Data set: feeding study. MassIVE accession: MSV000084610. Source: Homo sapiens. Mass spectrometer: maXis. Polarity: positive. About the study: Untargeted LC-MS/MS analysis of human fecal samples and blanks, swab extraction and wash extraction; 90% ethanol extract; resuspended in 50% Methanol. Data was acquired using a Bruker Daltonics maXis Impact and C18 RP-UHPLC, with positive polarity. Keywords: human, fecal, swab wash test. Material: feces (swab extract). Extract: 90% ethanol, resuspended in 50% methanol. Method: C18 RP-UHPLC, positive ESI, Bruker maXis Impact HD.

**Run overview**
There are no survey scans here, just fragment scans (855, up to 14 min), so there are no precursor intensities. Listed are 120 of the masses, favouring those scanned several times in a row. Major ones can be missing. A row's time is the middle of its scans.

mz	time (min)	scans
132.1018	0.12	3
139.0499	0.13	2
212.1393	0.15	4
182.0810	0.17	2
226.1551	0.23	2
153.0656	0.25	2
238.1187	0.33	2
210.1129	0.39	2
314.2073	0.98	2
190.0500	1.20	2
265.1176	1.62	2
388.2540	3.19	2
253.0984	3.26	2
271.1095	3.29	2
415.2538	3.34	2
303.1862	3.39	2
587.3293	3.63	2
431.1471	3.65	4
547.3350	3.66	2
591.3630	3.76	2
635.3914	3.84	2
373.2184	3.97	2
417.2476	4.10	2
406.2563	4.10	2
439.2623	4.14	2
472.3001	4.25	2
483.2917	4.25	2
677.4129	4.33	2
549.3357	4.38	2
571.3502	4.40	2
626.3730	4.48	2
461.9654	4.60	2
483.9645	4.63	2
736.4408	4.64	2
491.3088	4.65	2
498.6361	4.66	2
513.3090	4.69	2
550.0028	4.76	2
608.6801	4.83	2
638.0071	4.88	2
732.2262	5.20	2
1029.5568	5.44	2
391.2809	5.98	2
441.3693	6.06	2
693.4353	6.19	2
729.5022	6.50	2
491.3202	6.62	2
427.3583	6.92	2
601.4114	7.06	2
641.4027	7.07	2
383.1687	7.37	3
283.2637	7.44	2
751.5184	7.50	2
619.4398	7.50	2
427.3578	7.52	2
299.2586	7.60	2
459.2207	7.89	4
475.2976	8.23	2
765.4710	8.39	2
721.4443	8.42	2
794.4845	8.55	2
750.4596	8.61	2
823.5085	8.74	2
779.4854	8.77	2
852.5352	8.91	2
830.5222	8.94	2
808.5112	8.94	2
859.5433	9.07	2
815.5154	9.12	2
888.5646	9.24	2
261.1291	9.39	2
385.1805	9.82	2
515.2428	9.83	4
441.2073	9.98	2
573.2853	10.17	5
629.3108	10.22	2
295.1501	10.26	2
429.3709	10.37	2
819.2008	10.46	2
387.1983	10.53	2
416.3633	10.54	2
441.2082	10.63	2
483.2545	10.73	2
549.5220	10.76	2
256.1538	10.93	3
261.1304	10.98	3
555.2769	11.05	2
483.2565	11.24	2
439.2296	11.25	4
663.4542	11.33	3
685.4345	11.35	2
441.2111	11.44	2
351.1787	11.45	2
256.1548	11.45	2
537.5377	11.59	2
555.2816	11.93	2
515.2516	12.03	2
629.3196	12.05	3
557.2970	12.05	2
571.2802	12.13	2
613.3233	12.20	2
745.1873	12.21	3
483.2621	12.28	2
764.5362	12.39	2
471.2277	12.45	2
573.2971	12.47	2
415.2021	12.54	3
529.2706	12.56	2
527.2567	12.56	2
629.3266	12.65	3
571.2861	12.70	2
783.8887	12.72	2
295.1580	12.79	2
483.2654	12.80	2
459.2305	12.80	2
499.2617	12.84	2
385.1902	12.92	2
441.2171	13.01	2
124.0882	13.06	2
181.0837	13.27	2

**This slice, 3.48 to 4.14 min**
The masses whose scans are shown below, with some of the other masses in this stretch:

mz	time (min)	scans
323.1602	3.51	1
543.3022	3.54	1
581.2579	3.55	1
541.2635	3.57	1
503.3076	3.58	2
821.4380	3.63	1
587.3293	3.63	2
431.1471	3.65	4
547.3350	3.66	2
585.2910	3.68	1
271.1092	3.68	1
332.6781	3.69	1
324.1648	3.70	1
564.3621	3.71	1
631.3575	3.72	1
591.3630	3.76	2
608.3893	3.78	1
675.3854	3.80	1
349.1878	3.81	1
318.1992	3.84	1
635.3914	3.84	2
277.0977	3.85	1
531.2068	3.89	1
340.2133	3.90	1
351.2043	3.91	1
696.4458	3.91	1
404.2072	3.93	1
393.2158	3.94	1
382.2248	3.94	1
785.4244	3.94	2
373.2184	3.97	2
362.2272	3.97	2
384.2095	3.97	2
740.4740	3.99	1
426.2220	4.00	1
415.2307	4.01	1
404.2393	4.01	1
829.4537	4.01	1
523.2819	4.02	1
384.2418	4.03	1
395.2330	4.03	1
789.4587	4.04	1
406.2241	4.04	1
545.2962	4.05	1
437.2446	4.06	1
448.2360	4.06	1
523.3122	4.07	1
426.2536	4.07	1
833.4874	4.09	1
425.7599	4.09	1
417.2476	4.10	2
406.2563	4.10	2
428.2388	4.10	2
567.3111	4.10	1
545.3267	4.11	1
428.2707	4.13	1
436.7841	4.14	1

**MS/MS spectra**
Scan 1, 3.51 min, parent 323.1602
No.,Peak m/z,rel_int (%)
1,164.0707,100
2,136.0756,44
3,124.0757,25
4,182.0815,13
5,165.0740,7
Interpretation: Ion formula probably C16H23N2O5+.
Peaks:
- m/z 124.0757 C7H10NO+ loss of C9H13NO4
- m/z 136.0756 C8H10NO+ loss of C8H13NO4
- m/z 164.0707 C9H10NO2+ loss of C7H13NO3
- m/z 182.0815 C9H12NO3+ loss of C7H11NO2

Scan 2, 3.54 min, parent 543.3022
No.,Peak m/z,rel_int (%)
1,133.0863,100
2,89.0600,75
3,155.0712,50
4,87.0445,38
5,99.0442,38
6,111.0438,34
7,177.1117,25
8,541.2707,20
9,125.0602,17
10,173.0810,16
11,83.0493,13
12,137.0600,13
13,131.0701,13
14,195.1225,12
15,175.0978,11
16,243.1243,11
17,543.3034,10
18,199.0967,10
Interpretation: C24H47O13+; most likely C24H46O13 as [M+H]+. No structure assigned.
Peaks:
- m/z 83.0493 C5H7O+
- m/z 87.0445 C4H7O2+
- m/z 89.0600 C4H9O2+
- m/z 99.0442 C5H7O2+
- m/z 111.0438 C6H7O2+
- m/z 125.0602 C7H9O2+
- m/z 131.0701 C6H11O3+
- m/z 133.0863 C6H13O3+
- m/z 137.0600 C8H9O2+
- m/z 155.0712 C8H11O3+
- m/z 173.0810 C8H13O4+
- m/z 175.0978 C8H15O4+
- m/z 177.1117 C8H17O4+
- m/z 195.1225 C8H19O5+
- m/z 199.0967 C10H15O4+
- m/z 243.1243 C12H19O5+
- m/z 543.3034 precursor

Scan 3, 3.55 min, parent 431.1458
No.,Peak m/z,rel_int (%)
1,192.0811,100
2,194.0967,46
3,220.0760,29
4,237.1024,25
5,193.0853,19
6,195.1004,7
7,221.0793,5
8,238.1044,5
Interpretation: Tentatively NC(=O)N1c2ccccc2CC(OC2OC(C(=O)O)C(O)C(O)C2O)c2ccccc21 or a related isomer (C21H22N2O8, [M+H]+). This scan alone may not settle the call.
Peaks:
- m/z 192.0811 C14H10N+
- m/z 194.0967 C14H12N+
- m/z 220.0760 C15H10NO+
- m/z 237.1024 C15H13N2O+ loss of C6H10O7

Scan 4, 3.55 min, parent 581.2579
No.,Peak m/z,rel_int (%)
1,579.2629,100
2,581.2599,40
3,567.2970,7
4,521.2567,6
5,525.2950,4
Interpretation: Elutes with scan 2, and together they fit one molecule, C24H46O13, as [M+H]+ there and [M+K]+ here. That would make the ion C24H46KO13+.

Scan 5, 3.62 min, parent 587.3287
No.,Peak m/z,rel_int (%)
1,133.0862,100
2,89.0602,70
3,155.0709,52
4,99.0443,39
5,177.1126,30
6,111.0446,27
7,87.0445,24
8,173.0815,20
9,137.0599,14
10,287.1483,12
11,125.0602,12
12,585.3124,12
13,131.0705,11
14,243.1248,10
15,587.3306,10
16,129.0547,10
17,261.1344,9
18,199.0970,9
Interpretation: C26H51O14+; most likely C26H50O14 as [M+H]+. No structure assigned.
Peaks:
- m/z 87.0445 C4H7O2+
- m/z 89.0602 C4H9O2+
- m/z 99.0443 C5H7O2+
- m/z 111.0446 C6H7O2+
- m/z 125.0602 C7H9O2+
- m/z 129.0547 C6H9O3+
- m/z 131.0705 C6H11O3+
- m/z 133.0862 C6H13O3+
- m/z 137.0599 C8H9O2+
- m/z 155.0709 C8H11O3+
- m/z 173.0815 C8H13O4+
- m/z 177.1126 C8H17O4+
- m/z 199.0970 C10H15O4+
- m/z 243.1248 C12H19O5+
- m/z 261.1344 C12H21O6+
- m/z 287.1483 C14H23O6+
- m/z 587.3306 precursor

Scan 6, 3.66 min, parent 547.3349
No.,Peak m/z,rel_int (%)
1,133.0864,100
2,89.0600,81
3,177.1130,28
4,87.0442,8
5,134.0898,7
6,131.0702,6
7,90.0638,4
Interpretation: Likely dodecaethylene glycol, OCCOCCOCCOCCOCCOCCOCCOCCOCCOCCOCCOCCO (C24H50O13, [M+H]+). Likely class: Organooxygen compounds.
Peaks:
- m/z 87.0442 C4H7O2+
- m/z 89.0600 C4H9O2+ from *CCOCCO
- m/z 131.0702 C6H11O3+
- m/z 133.0864 C6H13O3+ from *CCOCCOCCO
- m/z 177.1130 C8H17O4+ from *CCOCCOCCOCCO
Candidates for C24H50O13 [M+H]+, with the chance of each:
- dodecaethylene glycol, OCCOCCOCCOCCOCCOCCOCCOCCOCCOCCOCCOCCO, p=0.83
- none of these, p=0.17

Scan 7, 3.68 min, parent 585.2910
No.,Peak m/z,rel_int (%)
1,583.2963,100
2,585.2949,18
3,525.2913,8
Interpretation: Comes out with scan 6, and together they fit one molecule, C24H50O13, as [M+H]+ there and [M+K]+ here. The ion is then C24H50KO13+.

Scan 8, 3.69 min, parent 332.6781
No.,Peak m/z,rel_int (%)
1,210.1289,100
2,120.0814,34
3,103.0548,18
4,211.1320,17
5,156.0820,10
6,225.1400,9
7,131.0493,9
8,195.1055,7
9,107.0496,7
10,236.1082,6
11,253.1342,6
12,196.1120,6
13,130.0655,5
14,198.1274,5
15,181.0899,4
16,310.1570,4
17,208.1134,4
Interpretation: By mass alone: 130.0655 C9H8N+, 120.0814 C8H10N+, 103.0548 C8H7+. Possible markers: 120.0814 (phenylalanine immonium).

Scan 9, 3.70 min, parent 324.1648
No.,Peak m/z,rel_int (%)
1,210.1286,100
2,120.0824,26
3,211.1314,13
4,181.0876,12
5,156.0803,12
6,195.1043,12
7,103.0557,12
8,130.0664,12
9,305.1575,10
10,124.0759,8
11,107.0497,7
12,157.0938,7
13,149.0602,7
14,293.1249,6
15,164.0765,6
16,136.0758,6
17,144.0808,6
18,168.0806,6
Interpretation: Ion formula probably C16H23N2O5+. What was isolated is the M+1 isotope of that ion.

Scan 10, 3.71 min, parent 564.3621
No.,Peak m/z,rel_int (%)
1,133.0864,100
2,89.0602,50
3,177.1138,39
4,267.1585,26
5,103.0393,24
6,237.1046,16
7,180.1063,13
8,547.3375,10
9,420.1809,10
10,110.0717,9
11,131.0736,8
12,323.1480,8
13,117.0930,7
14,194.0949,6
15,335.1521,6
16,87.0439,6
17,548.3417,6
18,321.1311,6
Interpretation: Comes out with scan 6, and the two masses fit one molecule, C24H50O13, as [M+H]+ there and [M+NH4]+ here. Likely dodecaethylene glycol, OCCOCCOCCOCCOCCOCCOCCOCCOCCOCCOCCOCCO (C24H50O13, [M+NH4]+). Likely class: Organooxygen compounds.
Peaks:
- m/z 87.0439 C4H7O2+
- m/z 89.0602 C4H9O2+ from *CCOCCO
- m/z 103.0393 C4H7O3+
- m/z 133.0864 C6H13O3+ from *CCOCCOCCO
- m/z 177.1138 C8H17O4+ from *CCOCCOCCOCCO
- m/z 194.0949 C14H12N+
- m/z 267.1585 C15H23O4+
- m/z 547.3375 C24H51O13+ loss of NH3
Candidates for C24H50O13 [M+NH4]+, with the chance of each:
- dodecaethylene glycol, OCCOCCOCCOCCOCCOCCOCCOCCOCCOCCOCCOCCO, p=0.78
- none of these, p=0.22

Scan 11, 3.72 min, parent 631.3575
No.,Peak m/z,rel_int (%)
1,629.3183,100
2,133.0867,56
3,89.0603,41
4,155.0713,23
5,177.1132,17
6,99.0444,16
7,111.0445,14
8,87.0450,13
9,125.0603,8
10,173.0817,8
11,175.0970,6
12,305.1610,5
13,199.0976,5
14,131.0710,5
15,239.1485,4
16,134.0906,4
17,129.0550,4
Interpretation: C28H55O15+; most likely C28H54O15 as [M+H]+. No structure assigned.
Peaks:
- m/z 87.0450 C4H7O2+
- m/z 89.0603 C4H9O2+
- m/z 99.0444 C5H7O2+
- m/z 111.0445 C6H7O2+
- m/z 125.0603 C7H9O2+
- m/z 129.0550 C6H9O3+
- m/z 131.0710 C6H11O3+
- m/z 133.0867 C6H13O3+
- m/z 155.0713 C8H11O3+
- m/z 173.0817 C8H13O4+
- m/z 175.0970 C8H15O4+
- m/z 177.1132 C8H17O4+
- m/z 199.0976 C10H15O4+
- m/z 239.1485 C10H23O6+
- m/z 305.1610 C14H25O7+

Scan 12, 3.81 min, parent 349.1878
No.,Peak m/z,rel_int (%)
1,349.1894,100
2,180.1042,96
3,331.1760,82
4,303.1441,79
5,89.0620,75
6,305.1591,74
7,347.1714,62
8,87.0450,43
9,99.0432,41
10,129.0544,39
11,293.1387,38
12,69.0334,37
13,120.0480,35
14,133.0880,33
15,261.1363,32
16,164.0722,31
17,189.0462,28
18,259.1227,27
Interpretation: Losses from the precursor: H2O to 331.1760, C2H6O to 303.1441. By mass alone: 87.0450 C4H7O2+.

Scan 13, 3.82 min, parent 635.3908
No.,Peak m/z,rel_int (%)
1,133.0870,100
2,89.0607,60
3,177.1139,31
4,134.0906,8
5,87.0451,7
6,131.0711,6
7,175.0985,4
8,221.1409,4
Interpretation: Likely HO-PEG14-OH, OCCOCCOCCOCCOCCOCCOCCOCCOCCOCCOCCOCCOCCOCCO (C28H58O15, [M+H]+). Likely class: Organooxygen compounds.
Peaks:
- m/z 87.0451 C4H7O2+
- m/z 89.0607 C4H9O2+ from *CCOCCO
- m/z 131.0711 C6H11O3+
- m/z 133.0870 C6H13O3+ from *CCOCCOCCO
Candidates for C28H58O15 [M+H]+, with the chance of each:
- HO-PEG14-OH, OCCOCCOCCOCCOCCOCCOCCOCCOCCOCCOCCOCCOCCOCCO, p=0.81
- none of these, p=0.19

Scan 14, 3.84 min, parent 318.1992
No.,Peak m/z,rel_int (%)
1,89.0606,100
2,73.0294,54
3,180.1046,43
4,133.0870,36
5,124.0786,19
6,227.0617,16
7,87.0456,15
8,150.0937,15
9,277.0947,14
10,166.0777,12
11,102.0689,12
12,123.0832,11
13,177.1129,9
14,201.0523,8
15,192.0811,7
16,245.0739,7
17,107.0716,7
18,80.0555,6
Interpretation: By mass alone: 89.0606 C4H9O2+, 87.0456 C4H7O2+, 73.0294 C3H5O2+. Possible markers: 89.0606 (polyethylene glycol unit).

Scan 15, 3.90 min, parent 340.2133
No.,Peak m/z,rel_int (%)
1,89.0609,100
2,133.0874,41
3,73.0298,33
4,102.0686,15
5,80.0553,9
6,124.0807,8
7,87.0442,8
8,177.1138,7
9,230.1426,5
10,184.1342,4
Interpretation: By mass alone: 89.0609 C4H9O2+, 87.0442 C4H7O2+, 73.0298 C3H5O2+. Possible markers: 89.0609 (polyethylene glycol unit). Formula candidates: C18H30NO5+ 0.46.

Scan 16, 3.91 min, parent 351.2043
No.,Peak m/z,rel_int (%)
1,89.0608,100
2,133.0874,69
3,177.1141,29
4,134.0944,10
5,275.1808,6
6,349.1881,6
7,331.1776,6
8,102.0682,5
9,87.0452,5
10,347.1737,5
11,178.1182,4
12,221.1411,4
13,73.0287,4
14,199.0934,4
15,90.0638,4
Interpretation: By mass alone: 89.0608 C4H9O2+, 87.0452 C4H7O2+. Possible markers: 89.0608 (polyethylene glycol unit).

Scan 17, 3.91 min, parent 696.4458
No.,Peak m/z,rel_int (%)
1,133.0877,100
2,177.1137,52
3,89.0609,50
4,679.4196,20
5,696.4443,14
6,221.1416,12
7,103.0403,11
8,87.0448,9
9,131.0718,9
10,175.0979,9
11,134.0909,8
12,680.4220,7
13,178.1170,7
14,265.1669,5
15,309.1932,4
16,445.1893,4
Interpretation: Losses from the precursor: NH3 to 679.4196. By mass alone: 89.0609 C4H9O2+, 87.0448 C4H7O2+. Possible markers: 89.0609 (polyethylene glycol unit). Formula candidates: C36H62N3O10+ 0.09.

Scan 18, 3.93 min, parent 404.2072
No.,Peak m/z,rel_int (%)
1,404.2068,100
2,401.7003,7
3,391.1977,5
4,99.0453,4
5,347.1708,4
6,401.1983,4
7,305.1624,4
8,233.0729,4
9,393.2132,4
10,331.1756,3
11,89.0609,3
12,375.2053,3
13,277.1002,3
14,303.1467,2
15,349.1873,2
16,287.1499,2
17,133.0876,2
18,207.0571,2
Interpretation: By mass alone: 99.0453 C5H7O2+, 89.0609 C4H9O2+. Possible markers: 89.0609 (polyethylene glycol unit).

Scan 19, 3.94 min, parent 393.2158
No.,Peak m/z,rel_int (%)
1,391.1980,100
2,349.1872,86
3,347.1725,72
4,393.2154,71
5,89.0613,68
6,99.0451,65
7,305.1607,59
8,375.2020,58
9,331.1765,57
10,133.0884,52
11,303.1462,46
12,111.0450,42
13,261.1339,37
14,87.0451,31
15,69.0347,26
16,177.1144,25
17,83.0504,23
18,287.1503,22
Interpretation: Losses from the precursor: C2H6O to 347.1725. By mass alone: 99.0451 C5H7O2+, 87.0451 C4H7O2+, 83.0504 C5H7O+, 69.0347 C4H5O+.

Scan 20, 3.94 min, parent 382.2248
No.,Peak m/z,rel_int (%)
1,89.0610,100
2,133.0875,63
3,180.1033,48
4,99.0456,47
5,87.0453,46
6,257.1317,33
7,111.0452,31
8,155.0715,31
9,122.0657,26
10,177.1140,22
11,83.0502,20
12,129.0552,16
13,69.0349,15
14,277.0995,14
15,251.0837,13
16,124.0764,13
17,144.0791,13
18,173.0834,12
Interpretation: By mass alone: 111.0452 C6H7O2+, 99.0456 C5H7O2+, 89.0610 C4H9O2+, 87.0453 C4H7O2+, 83.0502 C5H7O+, 69.0349 C4H5O+. Possible markers: 89.0610 (polyethylene glycol unit).

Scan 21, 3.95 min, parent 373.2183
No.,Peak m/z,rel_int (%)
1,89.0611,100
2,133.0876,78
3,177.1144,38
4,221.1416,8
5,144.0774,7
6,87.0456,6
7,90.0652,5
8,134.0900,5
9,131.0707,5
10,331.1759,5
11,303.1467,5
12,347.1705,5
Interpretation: By mass alone: 89.0611 C4H9O2+, 87.0456 C4H7O2+. Possible markers: 89.0611 (polyethylene glycol unit).

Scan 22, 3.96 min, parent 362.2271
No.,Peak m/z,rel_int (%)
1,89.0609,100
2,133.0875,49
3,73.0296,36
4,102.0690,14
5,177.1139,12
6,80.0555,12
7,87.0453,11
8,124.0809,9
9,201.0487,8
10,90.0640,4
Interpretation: By mass alone: 89.0609 C4H9O2+, 87.0453 C4H7O2+, 73.0296 C3H5O2+. Possible markers: 89.0609 (polyethylene glycol unit).

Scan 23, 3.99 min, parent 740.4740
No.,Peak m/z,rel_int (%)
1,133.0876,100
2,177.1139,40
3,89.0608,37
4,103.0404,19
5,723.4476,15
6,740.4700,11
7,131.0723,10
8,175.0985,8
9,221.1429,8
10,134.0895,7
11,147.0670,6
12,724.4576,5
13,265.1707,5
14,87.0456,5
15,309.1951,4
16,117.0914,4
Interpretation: Losses from the precursor: NH3 to 723.4476. By mass alone: 89.0608 C4H9O2+. Possible markers: 89.0608 (polyethylene glycol unit).

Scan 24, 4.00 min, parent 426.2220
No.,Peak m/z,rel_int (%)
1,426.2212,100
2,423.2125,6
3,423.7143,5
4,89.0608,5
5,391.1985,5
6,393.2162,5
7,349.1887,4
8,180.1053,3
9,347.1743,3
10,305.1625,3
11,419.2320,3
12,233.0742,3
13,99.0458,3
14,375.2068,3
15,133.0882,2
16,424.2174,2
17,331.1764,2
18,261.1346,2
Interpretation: By mass alone: 89.0608 C4H9O2+. Possible markers: 89.0608 (polyethylene glycol unit).

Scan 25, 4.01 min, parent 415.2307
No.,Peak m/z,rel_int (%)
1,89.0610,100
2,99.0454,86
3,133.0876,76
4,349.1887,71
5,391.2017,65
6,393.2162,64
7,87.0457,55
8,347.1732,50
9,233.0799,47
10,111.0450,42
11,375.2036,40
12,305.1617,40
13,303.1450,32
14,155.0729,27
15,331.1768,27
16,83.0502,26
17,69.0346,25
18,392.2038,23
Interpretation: By mass alone: 99.0454 C5H7O2+, 89.0610 C4H9O2+, 83.0502 C5H7O+, 69.0346 C4H5O+. Possible markers: 89.0610 (polyethylene glycol unit).

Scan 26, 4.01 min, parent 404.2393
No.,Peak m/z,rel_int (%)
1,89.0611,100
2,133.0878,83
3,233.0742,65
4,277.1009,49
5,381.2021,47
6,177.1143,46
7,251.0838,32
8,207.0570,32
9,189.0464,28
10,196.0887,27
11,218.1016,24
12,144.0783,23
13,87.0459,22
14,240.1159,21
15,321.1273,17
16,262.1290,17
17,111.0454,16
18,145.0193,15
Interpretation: By mass alone: 111.0454 C6H7O2+, 89.0611 C4H9O2+. Possible markers: 89.0611 (polyethylene glycol unit).

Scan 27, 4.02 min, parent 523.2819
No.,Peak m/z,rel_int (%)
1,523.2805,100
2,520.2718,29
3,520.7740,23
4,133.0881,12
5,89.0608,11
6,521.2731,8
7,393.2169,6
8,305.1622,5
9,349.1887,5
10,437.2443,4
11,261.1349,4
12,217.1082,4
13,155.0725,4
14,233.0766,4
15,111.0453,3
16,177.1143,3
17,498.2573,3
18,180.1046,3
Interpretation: By mass alone: 111.0453 C6H7O2+, 89.0608 C4H9O2+. Possible markers: 89.0608 (polyethylene glycol unit).

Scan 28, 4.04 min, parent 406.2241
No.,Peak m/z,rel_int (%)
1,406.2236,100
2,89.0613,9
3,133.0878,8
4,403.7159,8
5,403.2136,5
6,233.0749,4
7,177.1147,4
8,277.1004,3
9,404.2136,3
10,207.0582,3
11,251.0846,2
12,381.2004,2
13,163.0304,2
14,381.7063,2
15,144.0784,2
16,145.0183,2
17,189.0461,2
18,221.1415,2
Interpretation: Ion formula probably C22H32NO6+. Another ion of the same compound would help confirm this.

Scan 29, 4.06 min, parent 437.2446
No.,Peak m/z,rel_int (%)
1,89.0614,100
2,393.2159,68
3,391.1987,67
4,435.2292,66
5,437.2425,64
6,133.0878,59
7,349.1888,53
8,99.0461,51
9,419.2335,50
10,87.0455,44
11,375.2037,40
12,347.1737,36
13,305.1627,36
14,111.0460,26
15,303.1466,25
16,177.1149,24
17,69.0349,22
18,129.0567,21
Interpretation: Losses from the precursor: H2O to 419.2335. By mass alone: 87.0455 C4H7O2+, 69.0349 C4H5O+.

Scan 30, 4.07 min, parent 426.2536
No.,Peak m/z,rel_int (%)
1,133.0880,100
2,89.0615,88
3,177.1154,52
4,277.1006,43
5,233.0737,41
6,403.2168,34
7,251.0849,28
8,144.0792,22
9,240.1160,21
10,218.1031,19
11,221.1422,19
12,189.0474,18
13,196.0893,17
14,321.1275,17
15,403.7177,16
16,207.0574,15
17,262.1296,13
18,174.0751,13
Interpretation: No confident match or formula.

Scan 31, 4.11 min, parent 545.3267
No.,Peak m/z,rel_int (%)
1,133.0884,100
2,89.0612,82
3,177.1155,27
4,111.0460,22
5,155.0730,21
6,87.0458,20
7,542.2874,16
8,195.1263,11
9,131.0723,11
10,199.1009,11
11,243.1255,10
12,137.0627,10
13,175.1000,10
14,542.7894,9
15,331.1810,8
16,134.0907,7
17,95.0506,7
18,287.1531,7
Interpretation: Ion formula probably C27H49N2O7S+. Another ion of the same compound would help confirm this.
Peaks:
- m/z 95.0506 C6H7O+
- m/z 137.0627 C5H13O2S+
- m/z 287.1531 C20H19N2+

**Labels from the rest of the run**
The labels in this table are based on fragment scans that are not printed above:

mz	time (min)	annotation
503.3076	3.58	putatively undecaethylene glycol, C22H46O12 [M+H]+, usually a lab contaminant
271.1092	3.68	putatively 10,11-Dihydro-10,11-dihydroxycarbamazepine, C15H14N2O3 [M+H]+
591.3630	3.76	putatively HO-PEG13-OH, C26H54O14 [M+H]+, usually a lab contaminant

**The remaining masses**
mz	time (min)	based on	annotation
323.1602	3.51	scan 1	tentatively C16H23N2O5+
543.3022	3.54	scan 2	probably C24H46O13 [M+H]+, in a PEG-type series, so probably a contaminant
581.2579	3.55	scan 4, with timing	probably [M+K]+ of the molecule that gives 543.3022 (C24H46O13), in a PEG-type series, so probably a contaminant
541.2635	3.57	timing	probably [M+K]+ of the molecule that gives 503.3076 (putatively undecaethylene glycol), usually a lab contaminant
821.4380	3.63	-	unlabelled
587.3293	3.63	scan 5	probably C26H50O14 [M+H]+, in a PEG-type series, so probably a contaminant
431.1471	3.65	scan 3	tentatively NC(=O)N1c2ccccc2CC(OC2OC(C(=O)O)C(O)C(O)C2O)c2ccccc21 or an isomer, C21H22N2O8 [M+H]+
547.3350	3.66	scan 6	likely dodecaethylene glycol, C24H50O13 [M+H]+, usually a lab contaminant
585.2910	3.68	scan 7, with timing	probably [M+K]+ of the molecule that gives 547.3350 (likely dodecaethylene glycol), usually a lab contaminant
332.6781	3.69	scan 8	unlabelled
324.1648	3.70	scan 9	perhaps an isotope peak of C16H23N2O5+
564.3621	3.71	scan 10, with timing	probably [M+NH4]+ of the molecule that gives 547.3350 (likely dodecaethylene glycol), usually a lab contaminant
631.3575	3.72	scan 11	probably C28H54O15 [M+H]+, in a PEG-type series, so probably a contaminant
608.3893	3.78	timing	probably [M+NH4]+ of the molecule that gives 591.3630 (putatively HO-PEG13-OH), usually a lab contaminant
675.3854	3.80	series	probably an ethoxylated polymer, one of a series 44.026 Da apart in neutral mass
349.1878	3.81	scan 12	unlabelled
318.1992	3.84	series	probably an ethoxylated polymer, one of a series 44.026 Da apart in neutral mass
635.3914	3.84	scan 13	likely HO-PEG14-OH, C28H58O15 [M+H]+, usually a lab contaminant
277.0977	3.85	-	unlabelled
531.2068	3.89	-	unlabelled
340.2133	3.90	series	probably an ethoxylated polymer, one of a series 44.026 Da apart in neutral mass
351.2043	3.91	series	probably an ethoxylated polymer, one of a series 44.026 Da apart in neutral mass
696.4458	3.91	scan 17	unlabelled
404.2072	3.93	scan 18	unlabelled
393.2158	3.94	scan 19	unlabelled
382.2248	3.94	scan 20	unlabelled
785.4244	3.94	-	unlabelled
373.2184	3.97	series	probably an ethoxylated polymer, one of a series 44.026 Da apart in neutral mass
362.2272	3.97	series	probably an ethoxylated polymer, one of a series 44.026 Da apart in neutral mass
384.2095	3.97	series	probably an ethoxylated polymer, one of a series 44.026 Da apart in neutral mass
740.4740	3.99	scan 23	unlabelled
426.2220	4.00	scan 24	unlabelled
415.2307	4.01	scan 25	unlabelled
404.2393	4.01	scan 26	unlabelled
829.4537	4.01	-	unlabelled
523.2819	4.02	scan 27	unlabelled
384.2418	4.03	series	probably an ethoxylated polymer, one of a series 44.026 Da apart in neutral mass
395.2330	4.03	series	probably an ethoxylated polymer, one of a series 44.026 Da apart in neutral mass
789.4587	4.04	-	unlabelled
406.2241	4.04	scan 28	tentatively C22H32NO6+, in a PEG-type series, so probably a contaminant
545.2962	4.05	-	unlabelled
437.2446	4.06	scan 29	unlabelled
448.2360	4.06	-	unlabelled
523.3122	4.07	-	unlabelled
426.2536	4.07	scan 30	unlabelled
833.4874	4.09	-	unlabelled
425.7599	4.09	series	probably an ethoxylated polymer, one of a series 44.026 Da apart in neutral mass
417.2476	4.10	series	probably an ethoxylated polymer, one of a series 44.026 Da apart in neutral mass
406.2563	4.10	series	probably an ethoxylated polymer, one of a series 44.026 Da apart in neutral mass
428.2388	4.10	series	probably an ethoxylated polymer, one of a series 44.026 Da apart in neutral mass
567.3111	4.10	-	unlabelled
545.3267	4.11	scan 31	tentatively C27H49N2O7S+
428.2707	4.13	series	probably an ethoxylated polymer, one of a series 44.026 Da apart in neutral mass
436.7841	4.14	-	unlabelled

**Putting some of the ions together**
- At 3.54 min, 2 masses probably come from one molecule, C24H46O13, in a PEG-type series, so probably a contaminant: 543.3022 [M+H]+ and 581.2579 [M+K]+.
- At 3.58 min, 2 masses probably come from one molecule, putatively undecaethylene glycol (C22H46O12), usually a lab contaminant: 503.3076 [M+H]+ and 541.2635 [M+K]+.
- At 3.66 min, 3 masses probably come from one molecule, likely dodecaethylene glycol (C24H50O13), usually a lab contaminant: 547.3350 [M+H]+, 564.3621 [M+NH4]+ and 585.2910 [M+K]+.
- At 3.76 min, 2 masses probably come from one molecule, putatively HO-PEG13-OH (C26H54O14), usually a lab contaminant: 591.3630 [M+H]+ and 608.3893 [M+NH4]+.